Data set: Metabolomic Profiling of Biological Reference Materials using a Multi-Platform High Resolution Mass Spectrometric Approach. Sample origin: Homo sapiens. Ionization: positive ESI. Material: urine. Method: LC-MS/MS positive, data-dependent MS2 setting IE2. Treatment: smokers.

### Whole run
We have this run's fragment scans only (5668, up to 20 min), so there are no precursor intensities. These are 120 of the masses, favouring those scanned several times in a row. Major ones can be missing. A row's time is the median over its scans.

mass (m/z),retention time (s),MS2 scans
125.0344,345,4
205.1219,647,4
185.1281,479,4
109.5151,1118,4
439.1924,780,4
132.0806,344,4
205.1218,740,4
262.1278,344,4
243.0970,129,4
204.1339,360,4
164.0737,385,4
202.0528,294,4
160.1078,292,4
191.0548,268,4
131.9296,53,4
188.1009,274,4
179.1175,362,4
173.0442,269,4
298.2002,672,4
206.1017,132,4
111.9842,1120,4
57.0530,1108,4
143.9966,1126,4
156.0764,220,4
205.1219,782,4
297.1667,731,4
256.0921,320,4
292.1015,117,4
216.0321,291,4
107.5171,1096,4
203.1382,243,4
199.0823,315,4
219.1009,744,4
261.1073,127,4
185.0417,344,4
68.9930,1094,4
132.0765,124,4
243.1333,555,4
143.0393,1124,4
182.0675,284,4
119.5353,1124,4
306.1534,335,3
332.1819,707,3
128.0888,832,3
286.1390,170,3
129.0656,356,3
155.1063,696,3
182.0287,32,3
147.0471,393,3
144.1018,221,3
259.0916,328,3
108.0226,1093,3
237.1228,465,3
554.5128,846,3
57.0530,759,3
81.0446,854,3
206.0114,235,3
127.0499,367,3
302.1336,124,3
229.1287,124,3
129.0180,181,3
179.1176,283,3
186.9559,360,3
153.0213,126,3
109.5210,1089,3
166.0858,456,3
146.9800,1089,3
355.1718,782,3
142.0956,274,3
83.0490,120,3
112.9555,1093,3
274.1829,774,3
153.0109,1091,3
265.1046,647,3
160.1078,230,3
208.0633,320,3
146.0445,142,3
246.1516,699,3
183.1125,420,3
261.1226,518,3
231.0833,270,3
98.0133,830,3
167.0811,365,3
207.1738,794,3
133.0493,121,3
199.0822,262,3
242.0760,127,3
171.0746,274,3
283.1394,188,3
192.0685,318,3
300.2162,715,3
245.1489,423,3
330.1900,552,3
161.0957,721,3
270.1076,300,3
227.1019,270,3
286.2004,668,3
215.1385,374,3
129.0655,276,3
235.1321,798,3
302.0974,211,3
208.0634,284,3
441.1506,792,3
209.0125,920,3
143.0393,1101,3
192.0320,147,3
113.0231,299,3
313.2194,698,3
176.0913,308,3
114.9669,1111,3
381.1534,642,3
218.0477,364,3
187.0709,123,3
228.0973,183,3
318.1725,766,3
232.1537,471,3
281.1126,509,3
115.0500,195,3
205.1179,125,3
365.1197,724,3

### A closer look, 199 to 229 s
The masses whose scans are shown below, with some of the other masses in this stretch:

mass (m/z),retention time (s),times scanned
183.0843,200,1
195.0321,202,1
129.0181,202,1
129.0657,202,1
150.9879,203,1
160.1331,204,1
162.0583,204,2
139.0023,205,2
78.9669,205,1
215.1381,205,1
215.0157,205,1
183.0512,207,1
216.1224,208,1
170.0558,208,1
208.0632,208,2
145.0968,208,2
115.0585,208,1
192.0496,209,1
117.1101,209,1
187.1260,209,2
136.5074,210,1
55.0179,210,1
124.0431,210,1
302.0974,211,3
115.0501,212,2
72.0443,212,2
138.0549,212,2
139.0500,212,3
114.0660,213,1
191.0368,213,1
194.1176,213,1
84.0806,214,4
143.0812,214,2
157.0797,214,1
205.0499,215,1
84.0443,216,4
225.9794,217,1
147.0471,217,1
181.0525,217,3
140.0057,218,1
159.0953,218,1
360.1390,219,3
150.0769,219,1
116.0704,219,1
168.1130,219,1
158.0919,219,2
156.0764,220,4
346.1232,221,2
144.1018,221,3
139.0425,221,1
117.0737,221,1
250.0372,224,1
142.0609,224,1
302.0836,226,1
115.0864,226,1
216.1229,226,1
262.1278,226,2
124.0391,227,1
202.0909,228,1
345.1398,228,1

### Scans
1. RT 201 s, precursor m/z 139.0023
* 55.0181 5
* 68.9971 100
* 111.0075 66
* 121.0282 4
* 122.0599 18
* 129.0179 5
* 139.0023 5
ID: Ion formula C6H3O4+; adduct and structure open.
Fragment ions:
- 139.0023 = C6H3O4+ precursor
- 111.0075 = C5H3O3+
- 68.9971 = C3HO2+
- 55.0181 = C3H3O+
Candidates for C6H4O5 [M+H-H2O]+, with the chance of each:
- 2-hydroxy-6-oxopyran-4-carboxylic acid, O=C(O)c1cc(O)oc(=O)c1, p=0.05
- 4-hydroxy-6-oxopyran-3-carboxylic acid, O=C(O)c1coc(=O)cc1O, p=0.05
- 4-hydroxy-6-oxopyran-2-carboxylic acid, O=C(O)c1cc(O)cc(=O)o1, p=0.04
- none of these, p=0.86

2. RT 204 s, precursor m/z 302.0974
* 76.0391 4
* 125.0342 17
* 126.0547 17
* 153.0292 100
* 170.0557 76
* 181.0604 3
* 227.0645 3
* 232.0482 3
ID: Likely formula C11H15N3O7 ([M+H]+, ion C11H16N3O7+). Class: Pyrimidine nucleosides.
Fragment ions:
- 170.0557 = C6H8N3O3+
- 153.0292 = C6H5N2O3+
- 126.0547 = C6H8NO2+
- 125.0342 = C5H5N2O2+
Candidates for C11H15N3O7 [M+H]+, with the chance of each:
- 5-Carbamoylmethyl uridine, NC(=O)Cc1cn(C2OC(CO)C(O)C2O)c(=O)[nH]c1=O, p=0.50
- none of these, p=0.50

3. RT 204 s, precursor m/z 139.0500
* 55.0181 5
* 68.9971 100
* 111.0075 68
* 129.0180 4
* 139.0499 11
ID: Likely formula C6H6N2O2 ([M+H]+, ion C6H7N2O2+).
Fragment ions:
- 139.0499 = C6H7N2O2+ precursor
- 68.9971 = C3HO2+
- 55.0181 = C3H3O+
Candidates for C6H6N2O2 [M+H]+, with the chance of each:
- 2-aminonicotinic acid, Nc1ncccc1C(=O)O, p=0.10
- Urocanic acid, O=C(O)C=Cc1cnc[nH]1, p=0.10
- 2-methanimidoyl-1H-pyrrole-3-carboxylic acid, N=Cc1[nH]ccc1C(=O)O, p=0.04
- 1H-diazepine-4-carboxylic acid, O=C(O)C1=CC=CNN=C1, p=0.04
- 1H-1,4-diazepine-6-carboxylic acid, O=C(O)C1=CNC=CN=C1, p=0.04
- none of these, p=0.68

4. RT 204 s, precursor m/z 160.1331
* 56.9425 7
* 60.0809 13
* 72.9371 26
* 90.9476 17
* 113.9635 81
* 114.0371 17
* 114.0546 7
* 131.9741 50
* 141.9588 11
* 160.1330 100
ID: Tentative composition C8H18NO2+. Much of the strong signal is not assigned to this ion.

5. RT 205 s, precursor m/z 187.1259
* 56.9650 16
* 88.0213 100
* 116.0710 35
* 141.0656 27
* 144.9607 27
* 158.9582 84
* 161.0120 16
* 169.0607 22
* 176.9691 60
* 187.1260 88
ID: Tentative composition C9H19N2S+. A better scan would help confirm this.

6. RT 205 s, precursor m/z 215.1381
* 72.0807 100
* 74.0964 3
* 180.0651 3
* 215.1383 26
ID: Likely formula C10H18N2O3 ([M+H]+, ion C10H19N2O3+). A better scan would help confirm this.
Fragment ions:
- 215.1383 = C10H19N2O3+ precursor
- 72.0807 = C4H10N+
Candidates for C10H18N2O3 [M+H]+, with the chance of each:
- 1-[2-(propylamino)acetyl]pyrrolidine-2-carboxylic acid, CCCNCC(=O)N1CCCC1C(=O)O, p=0.06
- Valylproline, CC(C)C(N)C(=O)N1CCCC1C(=O)O, p=0.04
- 1-[2-(propan-2-ylamino)acetyl]pyrrolidine-2-carboxylic acid, CC(C)NCC(=O)N1CCCC1C(=O)O, p=0.03
- none of these, p=0.87

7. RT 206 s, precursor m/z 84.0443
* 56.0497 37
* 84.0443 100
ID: Likely formula C4H5NO ([M+H]+, ion C4H6NO+).
Fragment ions:
- 84.0443 = C4H6NO+ precursor
- 56.0497 = C3H6N+
Candidates for C4H5NO [M+H]+, with the chance of each:
- 3-methylideneazetidin-2-one, C=C1CNC1=O, p=0.08
- 3-ethenylaziridin-2-one, C=CC1NC1=O, p=0.04
- allyl isocyanate, C=CCN=C=O, p=0.04
- none of these, p=0.84

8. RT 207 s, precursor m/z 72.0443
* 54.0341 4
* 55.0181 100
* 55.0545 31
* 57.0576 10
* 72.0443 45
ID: Ion formula C3H6NO+; adduct and structure open.
Fragment ions:
- 72.0443 = C3H6NO+ precursor
- 55.0181 = C3H3O+

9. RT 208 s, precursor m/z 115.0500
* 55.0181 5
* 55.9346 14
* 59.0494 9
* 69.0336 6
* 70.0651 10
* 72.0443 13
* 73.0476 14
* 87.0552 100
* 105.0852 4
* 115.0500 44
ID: Likely formula C4H6N2O2 ([M+H]+, ion C4H7N2O2+).
Fragment ions:
- 115.0500 = C4H7N2O2+ precursor
- 87.0552 = C3H7N2O+
- 72.0443 = C3H6NO+
- 59.0494 = C3H7O+
- 55.0181 = C3H3O+
Candidates for C4H6N2O2 [M+H]+, with the chance of each:
- 2,5-Diketopiperazine, OC1=NCC(O)=NC1, p=0.06
- Dioxy-creatinine, CN1CC(O)=NC1=O, p=0.06
- none of these, p=0.88

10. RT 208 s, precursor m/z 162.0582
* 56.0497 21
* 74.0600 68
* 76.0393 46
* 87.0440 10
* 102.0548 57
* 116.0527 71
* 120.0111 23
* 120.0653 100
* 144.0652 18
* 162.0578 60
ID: Ion formula C6H12NO2S+; adduct and structure open. Class: Carboxylic acids and derivatives. A better scan would help confirm this.
Fragment ions:
- 162.0578 = C6H12NO2S+ precursor
- 120.0111 = C3H6NO2S+
- 116.0527 = C5H10NS+
- 102.0548 = C4H8NO2+
- 87.0440 = C4H7O2+
- 76.0393 = C2H6NO2+
- 74.0600 = C3H8NO+
- 56.0497 = C3H6N+

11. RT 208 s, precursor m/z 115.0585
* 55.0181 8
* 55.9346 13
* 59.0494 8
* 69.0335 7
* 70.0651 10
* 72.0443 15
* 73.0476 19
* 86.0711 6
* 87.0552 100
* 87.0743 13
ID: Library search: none. No confident formula. Losses from the precursor: C2H2O to 73.0476.

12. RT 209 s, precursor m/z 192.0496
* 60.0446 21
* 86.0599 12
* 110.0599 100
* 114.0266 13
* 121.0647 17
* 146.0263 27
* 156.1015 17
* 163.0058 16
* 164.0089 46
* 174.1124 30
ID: Tentative composition C6H10NO6+.

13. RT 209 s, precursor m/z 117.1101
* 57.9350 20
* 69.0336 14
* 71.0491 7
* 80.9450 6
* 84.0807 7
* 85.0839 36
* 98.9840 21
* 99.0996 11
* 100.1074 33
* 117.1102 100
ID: Ion formula C6H14NO+; adduct and structure open. What was isolated is the M+1 isotope of that ion.

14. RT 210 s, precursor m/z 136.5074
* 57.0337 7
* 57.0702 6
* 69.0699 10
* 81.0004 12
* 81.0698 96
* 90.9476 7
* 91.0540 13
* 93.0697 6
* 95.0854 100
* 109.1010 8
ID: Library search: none. No confident formula.

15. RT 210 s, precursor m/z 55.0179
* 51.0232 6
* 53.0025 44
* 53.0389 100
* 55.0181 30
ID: Ion formula C3H3O+; adduct and structure open. May be an in-source fragment.

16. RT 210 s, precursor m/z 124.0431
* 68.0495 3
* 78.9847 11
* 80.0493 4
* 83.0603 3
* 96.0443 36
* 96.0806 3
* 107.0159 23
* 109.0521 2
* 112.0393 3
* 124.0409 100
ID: Ion formula C3H10NO2S+; adduct and structure open.

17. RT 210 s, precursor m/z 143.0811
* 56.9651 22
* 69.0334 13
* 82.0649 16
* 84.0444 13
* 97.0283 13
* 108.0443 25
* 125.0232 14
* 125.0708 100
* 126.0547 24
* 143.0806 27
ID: Ion formula C6H11N2O2+; adduct and structure open.
Fragment ions:
- 143.0806 = C6H11N2O2+ precursor
- 126.0547 = C6H8NO2+
- 125.0708 = C6H9N2O+
- 108.0443 = C6H6NO+
- 97.0283 = C5H5O2+
- 84.0444 = C4H6NO+
- 82.0649 = C5H8N+
- 69.0334 = C4H5O+

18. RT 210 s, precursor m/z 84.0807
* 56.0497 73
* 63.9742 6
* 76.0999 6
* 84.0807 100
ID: Likely formula C5H9N ([M+H]+, ion C5H10N+).
Fragment ions:
- 84.0807 = C5H10N+ precursor
- 56.0497 = C3H6N+
Candidates for C5H9N [M+H]+, with the chance of each:
- Pentanenitrile, CCCCC#N, p=0.18
- 2-Methylbutyronitrile, CCC(C)C#N, p=0.06
- 1-methyl-1-azaspiro[2.2]pentane, CN1CC12CC2, p=0.03
- none of these, p=0.73

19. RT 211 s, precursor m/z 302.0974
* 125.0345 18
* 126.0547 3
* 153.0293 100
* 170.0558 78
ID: Likely formula C11H15N3O7 ([M+H]+, ion C11H16N3O7+).
Fragment ions:
- 170.0558 = C6H8N3O3+
- 153.0293 = C6H5N2O3+
- 125.0345 = C5H5N2O2+
Candidates for C11H15N3O7 [M+H]+, with the chance of each:
- 5-Carbamoylmethyl uridine, NC(=O)Cc1cn(C2OC(CO)C(O)C2O)c(=O)[nH]c1=O, p=0.50
- none of these, p=0.50

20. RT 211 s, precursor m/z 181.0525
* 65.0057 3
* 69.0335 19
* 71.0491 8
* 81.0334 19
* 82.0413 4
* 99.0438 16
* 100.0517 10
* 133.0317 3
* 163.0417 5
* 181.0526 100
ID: Ion formula C6H13O4S+; adduct and structure open.
Fragment ions:
- 181.0526 = C6H13O4S+ precursor
- 163.0417 = C6H11O3S+
- 133.0317 = C5H9O2S+
- 99.0438 = C5H7O2+
- 81.0334 = C5H5O+
- 71.0491 = C4H7O+
- 69.0335 = C4H5O+
- 65.0057 = CH5OS+
Candidates for C6H14O5S [M+H-H2O]+, with the chance of each:
- C[S+]([O-])CC(O)C(O)C(O)CO (in silico), p=0.17
- none of these, p=0.83

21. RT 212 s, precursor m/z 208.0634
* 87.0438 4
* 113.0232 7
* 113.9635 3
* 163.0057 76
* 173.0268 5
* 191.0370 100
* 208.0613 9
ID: Ion formula C7H14NO4S+; adduct and structure open. Another ion of the same compound would help confirm this.
Fragment ions:
- 208.0613 = C7H14NO4S+ precursor
- 191.0370 = C7H11O4S+
- 173.0268 = C7H9O3S+
- 163.0057 = C5H7O4S+
- 113.0232 = C5H5O3+

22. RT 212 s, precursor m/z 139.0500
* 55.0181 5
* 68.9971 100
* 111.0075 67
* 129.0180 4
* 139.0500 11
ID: Likely formula C6H6N2O2 ([M+H]+, ion C6H7N2O2+).
Fragment ions:
- 139.0500 = C6H7N2O2+ precursor
- 68.9971 = C3HO2+
- 55.0181 = C3H3O+
Candidates for C6H6N2O2 [M+H]+, with the chance of each:
- 2-aminonicotinic acid, Nc1ncccc1C(=O)O, p=0.10
- Urocanic acid, O=C(O)C=Cc1cnc[nH]1, p=0.10
- 2-methanimidoyl-1H-pyrrole-3-carboxylic acid, N=Cc1[nH]ccc1C(=O)O, p=0.04
- 1H-diazepine-4-carboxylic acid, O=C(O)C1=CC=CNN=C1, p=0.04
- 1H-1,4-diazepine-6-carboxylic acid, O=C(O)C1=CNC=CN=C1, p=0.04
- none of these, p=0.68

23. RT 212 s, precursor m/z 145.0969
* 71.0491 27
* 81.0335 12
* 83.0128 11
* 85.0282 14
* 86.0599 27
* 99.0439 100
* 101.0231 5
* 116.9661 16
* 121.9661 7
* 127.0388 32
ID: Ion formula C6H13N2O2+; adduct and structure open.
Fragment ions:
- 99.0439 = C5H7O2+
- 86.0599 = C4H8NO+
- 85.0282 = C4H5O2+
- 81.0335 = C5H5O+
- 71.0491 = C4H7O+

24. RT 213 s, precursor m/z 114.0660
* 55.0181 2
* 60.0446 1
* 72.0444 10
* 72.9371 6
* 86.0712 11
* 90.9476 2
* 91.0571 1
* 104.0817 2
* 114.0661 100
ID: Ion formula C4H8N3O+; adduct and structure open.
Fragment ions:
- 114.0661 = C4H8N3O+ precursor
- 86.0712 = C3H8N3+
- 72.0444 = C3H6NO+
- 60.0446 = C2H6NO+
- 55.0181 = C3H3O+

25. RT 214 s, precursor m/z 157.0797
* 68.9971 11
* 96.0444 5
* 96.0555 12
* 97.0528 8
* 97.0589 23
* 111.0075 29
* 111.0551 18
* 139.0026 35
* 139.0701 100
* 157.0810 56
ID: Ion formula C6H10N3O2+; adduct and structure open. What was isolated is the M+1 isotope of that ion.

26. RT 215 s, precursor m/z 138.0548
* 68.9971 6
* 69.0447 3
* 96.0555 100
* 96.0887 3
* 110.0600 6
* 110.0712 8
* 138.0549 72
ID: Tentative composition C7H8NO2+.

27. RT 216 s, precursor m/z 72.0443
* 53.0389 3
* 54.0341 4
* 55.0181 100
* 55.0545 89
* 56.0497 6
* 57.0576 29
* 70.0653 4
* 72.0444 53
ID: Ion formula C3H6NO+; adduct and structure open.

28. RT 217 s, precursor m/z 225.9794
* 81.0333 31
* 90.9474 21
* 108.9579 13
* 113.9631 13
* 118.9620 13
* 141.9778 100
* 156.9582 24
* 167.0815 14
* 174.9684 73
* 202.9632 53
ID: Likely inorganic or metal-containing ion.

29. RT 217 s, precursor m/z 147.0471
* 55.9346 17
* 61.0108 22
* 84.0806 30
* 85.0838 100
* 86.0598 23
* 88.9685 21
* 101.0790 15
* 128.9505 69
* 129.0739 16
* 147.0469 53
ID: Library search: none. No confident formula. Low-mass fragments fit 86.0598 C4H8NO+.

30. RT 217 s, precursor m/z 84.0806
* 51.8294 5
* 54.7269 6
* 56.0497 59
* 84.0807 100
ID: Likely formula C5H9N ([M+H]+, ion C5H10N+). A better scan would help confirm this.
Fragment ions:
- 84.0807 = C5H10N+ precursor
- 56.0497 = C3H6N+
Candidates for C5H9N [M+H]+, with the chance of each:
- Pentanenitrile, CCCCC#N, p=0.31
- 2-Methylbutyronitrile, CCC(C)C#N, p=0.06
- none of these, p=0.63

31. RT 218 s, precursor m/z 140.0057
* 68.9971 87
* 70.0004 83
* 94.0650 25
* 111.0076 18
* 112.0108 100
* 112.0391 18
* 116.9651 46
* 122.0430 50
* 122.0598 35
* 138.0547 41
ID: Ion formula C6H3O4+; adduct and structure open. What was isolated is the M+1 isotope of that ion.

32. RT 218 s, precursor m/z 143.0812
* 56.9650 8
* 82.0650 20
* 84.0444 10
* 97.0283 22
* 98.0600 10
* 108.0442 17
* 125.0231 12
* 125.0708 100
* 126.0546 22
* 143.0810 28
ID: Ion formula C6H11N2O2+; adduct and structure open.
Fragment ions:
- 143.0810 = C6H11N2O2+ precursor
- 126.0546 = C6H8NO2+
- 125.0708 = C6H9N2O+
- 108.0442 = C6H6NO+
- 98.0600 = C5H8NO+
- 97.0283 = C5H5O2+
- 84.0444 = C4H6NO+
- 82.0650 = C5H8N+

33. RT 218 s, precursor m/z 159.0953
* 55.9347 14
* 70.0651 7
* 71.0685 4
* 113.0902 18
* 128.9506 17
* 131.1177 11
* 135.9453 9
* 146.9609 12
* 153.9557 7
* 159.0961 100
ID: Tentative composition C6H12N3O2+. What was isolated is the M+1 isotope of that ion.

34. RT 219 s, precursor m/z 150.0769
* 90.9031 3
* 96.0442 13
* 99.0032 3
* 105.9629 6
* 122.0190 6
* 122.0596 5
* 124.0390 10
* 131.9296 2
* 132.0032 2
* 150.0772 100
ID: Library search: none. No confident formula. Losses from the precursor: 3 H2O to 96.0442. Low-mass fragments fit 122.0596 C7H8NO+, 96.0442 C5H6NO+.

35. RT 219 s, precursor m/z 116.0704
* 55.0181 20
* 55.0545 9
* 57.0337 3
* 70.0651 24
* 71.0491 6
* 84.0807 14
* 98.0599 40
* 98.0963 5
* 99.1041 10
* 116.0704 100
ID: Likely formula C5H9NO2 ([M+H]+, ion C5H10NO2+).
Fragment ions:
- 116.0704 = C5H10NO2+ precursor
- 98.0599 = C5H8NO+
- 71.0491 = C4H7O+
- 70.0651 = C4H8N+
- 57.0337 = C3H5O+
- 55.0545 = C4H7+
- 55.0181 = C3H3O+

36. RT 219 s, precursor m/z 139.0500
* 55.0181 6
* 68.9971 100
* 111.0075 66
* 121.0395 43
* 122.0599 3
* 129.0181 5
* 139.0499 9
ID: Likely formula C6H6N2O2 ([M+H]+, ion C6H7N2O2+).
Fragment ions:
- 139.0499 = C6H7N2O2+ precursor
- 121.0395 = C6H5N2O+
- 68.9971 = C3HO2+
- 55.0181 = C3H3O+
Candidates for C6H6N2O2 [M+H]+, with the chance of each:
- 2-aminonicotinic acid, Nc1ncccc1C(=O)O, p=0.11
- Urocanic acid, O=C(O)C=Cc1cnc[nH]1, p=0.11
- 2-methanimidoyl-1H-pyrrole-3-carboxylic acid, N=Cc1[nH]ccc1C(=O)O, p=0.04
- 1H-diazepine-4-carboxylic acid, O=C(O)C1=CC=CNN=C1, p=0.04
- 1H-1,4-diazepine-6-carboxylic acid, O=C(O)C1=CNC=CN=C1, p=0.04
- none of these, p=0.66

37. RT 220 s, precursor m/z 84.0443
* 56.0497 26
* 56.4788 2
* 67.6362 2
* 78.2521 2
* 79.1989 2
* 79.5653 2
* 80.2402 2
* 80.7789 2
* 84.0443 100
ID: Likely formula C4H5NO ([M+H]+, ion C4H6NO+). A better scan would help confirm this.
Fragment ions:
- 84.0443 = C4H6NO+ precursor
- 56.0497 = C3H6N+

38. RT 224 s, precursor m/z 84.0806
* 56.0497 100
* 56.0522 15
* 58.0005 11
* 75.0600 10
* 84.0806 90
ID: Likely formula C5H9N ([M+H]+, ion C5H10N+).
Fragment ions:
- 84.0806 = C5H10N+ precursor
- 56.0497 = C3H6N+
Candidates for C5H9N [M+H]+, with the chance of each:
- Pentanenitrile, CCCCC#N, p=0.18
- 2-Methylbutyronitrile, CCC(C)C#N, p=0.06
- 1-methyl-1-azaspiro[2.2]pentane, CN1CC12CC2, p=0.03
- none of these, p=0.73

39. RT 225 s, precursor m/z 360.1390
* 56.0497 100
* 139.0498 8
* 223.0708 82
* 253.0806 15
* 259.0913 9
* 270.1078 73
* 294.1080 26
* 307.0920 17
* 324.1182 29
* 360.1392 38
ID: Tentatively Cn1cc(C2OC(CO)C(O)C2O)c(=O)n(CCC(N)C(=O)O)c1=O or a related isomer (C14H21N3O8, [M+H]+).
Fragment ions:
- 360.1392 = C14H22N3O8+ precursor
- 324.1182 = C14H18N3O6+
- 307.0920 = C14H15N2O6+
- 294.1080 = C13H16N3O5+
- 270.1078 = C11H16N3O5+
- 259.0913 = C10H15N2O6+
- 253.0806 = C11H13N2O5+
- 223.0708 = C10H11N2O4+
- 139.0498 = C6H7N2O2+
- 56.0497 = C3H6N+
Candidates for C14H21N3O8 [M+H]+, with the chance of each:
- Cn1cc(C2OC(CO)C(O)C2O)c(=O)n(CCC(N)C(=O)O)c1=O, p=0.32
- CC1(c2c[nH]c(=O)n(CCC(N)C(=O)O)c2=O)OC(CO)C(O)C1O, p=0.08
- CC1(C2OC(CO)C(O)C2O)C=NC(=O)N(CCC(N)C(=O)O)C1=O, p=0.07
- none of these, p=0.53

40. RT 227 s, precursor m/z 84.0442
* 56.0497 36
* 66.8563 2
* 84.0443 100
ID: Likely formula C4H5NO ([M+H]+, ion C4H6NO+). A better scan would help confirm this.
Fragment ions:
- 84.0443 = C4H6NO+ precursor
- 56.0497 = C3H6N+

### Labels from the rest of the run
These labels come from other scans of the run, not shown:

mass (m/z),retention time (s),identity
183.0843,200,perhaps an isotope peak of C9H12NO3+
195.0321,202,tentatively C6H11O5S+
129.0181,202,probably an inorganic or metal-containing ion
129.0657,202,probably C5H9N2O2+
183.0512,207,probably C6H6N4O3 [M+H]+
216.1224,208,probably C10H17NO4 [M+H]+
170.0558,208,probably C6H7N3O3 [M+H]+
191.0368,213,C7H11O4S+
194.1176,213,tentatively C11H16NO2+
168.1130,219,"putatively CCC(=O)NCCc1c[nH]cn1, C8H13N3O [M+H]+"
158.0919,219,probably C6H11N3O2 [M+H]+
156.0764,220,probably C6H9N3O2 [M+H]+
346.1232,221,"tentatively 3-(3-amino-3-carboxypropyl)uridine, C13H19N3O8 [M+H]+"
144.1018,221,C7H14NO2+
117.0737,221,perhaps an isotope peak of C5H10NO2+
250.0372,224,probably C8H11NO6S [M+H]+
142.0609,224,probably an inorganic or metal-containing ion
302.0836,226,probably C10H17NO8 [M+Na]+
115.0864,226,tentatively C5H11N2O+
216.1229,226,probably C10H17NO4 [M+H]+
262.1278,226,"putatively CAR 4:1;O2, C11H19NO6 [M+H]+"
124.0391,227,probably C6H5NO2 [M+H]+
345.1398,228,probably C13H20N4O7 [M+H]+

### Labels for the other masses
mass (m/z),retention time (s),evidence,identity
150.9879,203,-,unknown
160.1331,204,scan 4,tentatively C8H18NO2+ (the spectrum may be mixed)
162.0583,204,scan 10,probably C6H12NO2S+
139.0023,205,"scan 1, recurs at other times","C6H3O4+ (perhaps background, or a peak's tail)"
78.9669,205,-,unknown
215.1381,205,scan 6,probably C10H18N2O3 [M+H]+
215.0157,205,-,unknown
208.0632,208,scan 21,probably C7H14NO4S+
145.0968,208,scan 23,C6H13N2O2+
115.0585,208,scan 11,unknown
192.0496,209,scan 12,tentatively C6H10NO6+
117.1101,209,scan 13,perhaps an isotope peak of C6H14NO+
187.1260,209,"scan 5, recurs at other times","tentatively C9H19N2S+ (perhaps background, or a peak's tail)"
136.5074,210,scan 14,unknown
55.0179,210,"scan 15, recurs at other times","probably C3H3O+ (perhaps background, or a peak's tail)"
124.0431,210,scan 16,probably C3H10NO2S+
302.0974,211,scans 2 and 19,probably C11H15N3O7 [M+H]+
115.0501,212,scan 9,probably C4H6N2O2 [M+H]+
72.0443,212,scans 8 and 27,C3H6NO+
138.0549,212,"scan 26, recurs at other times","tentatively C7H8NO2+ (perhaps background, or a peak's tail)"
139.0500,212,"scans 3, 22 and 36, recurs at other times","probably C6H6N2O2 [M+H]+ (perhaps background, or a peak's tail)"
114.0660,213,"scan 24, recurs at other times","C4H8N3O+ (perhaps background, or a peak's tail)"
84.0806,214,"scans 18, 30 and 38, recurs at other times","probably C5H9N [M+H]+ (perhaps background, or a peak's tail)"
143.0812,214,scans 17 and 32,C6H11N2O2+
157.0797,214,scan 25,perhaps an isotope peak of C6H10N3O2+
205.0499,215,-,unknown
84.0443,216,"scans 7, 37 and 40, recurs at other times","probably C4H5NO [M+H]+ (perhaps background, or a peak's tail)"
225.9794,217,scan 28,probably an inorganic or metal-containing ion
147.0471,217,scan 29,unknown
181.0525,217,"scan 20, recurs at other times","C6H13O4S+ (perhaps background, or a peak's tail)"
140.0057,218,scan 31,perhaps an isotope peak of C6H3O4+
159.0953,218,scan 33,perhaps an isotope peak of C6H12N3O2+
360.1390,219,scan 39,"tentatively Cn1cc(C2OC(CO)C(O)C2O)c(=O)n(CCC(N)C(=O)O)c1=O or an isomer, C14H21N3O8 [M+H]+"
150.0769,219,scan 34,unknown
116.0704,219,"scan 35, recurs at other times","probably C5H9NO2 [M+H]+ (perhaps background, or a peak's tail)"
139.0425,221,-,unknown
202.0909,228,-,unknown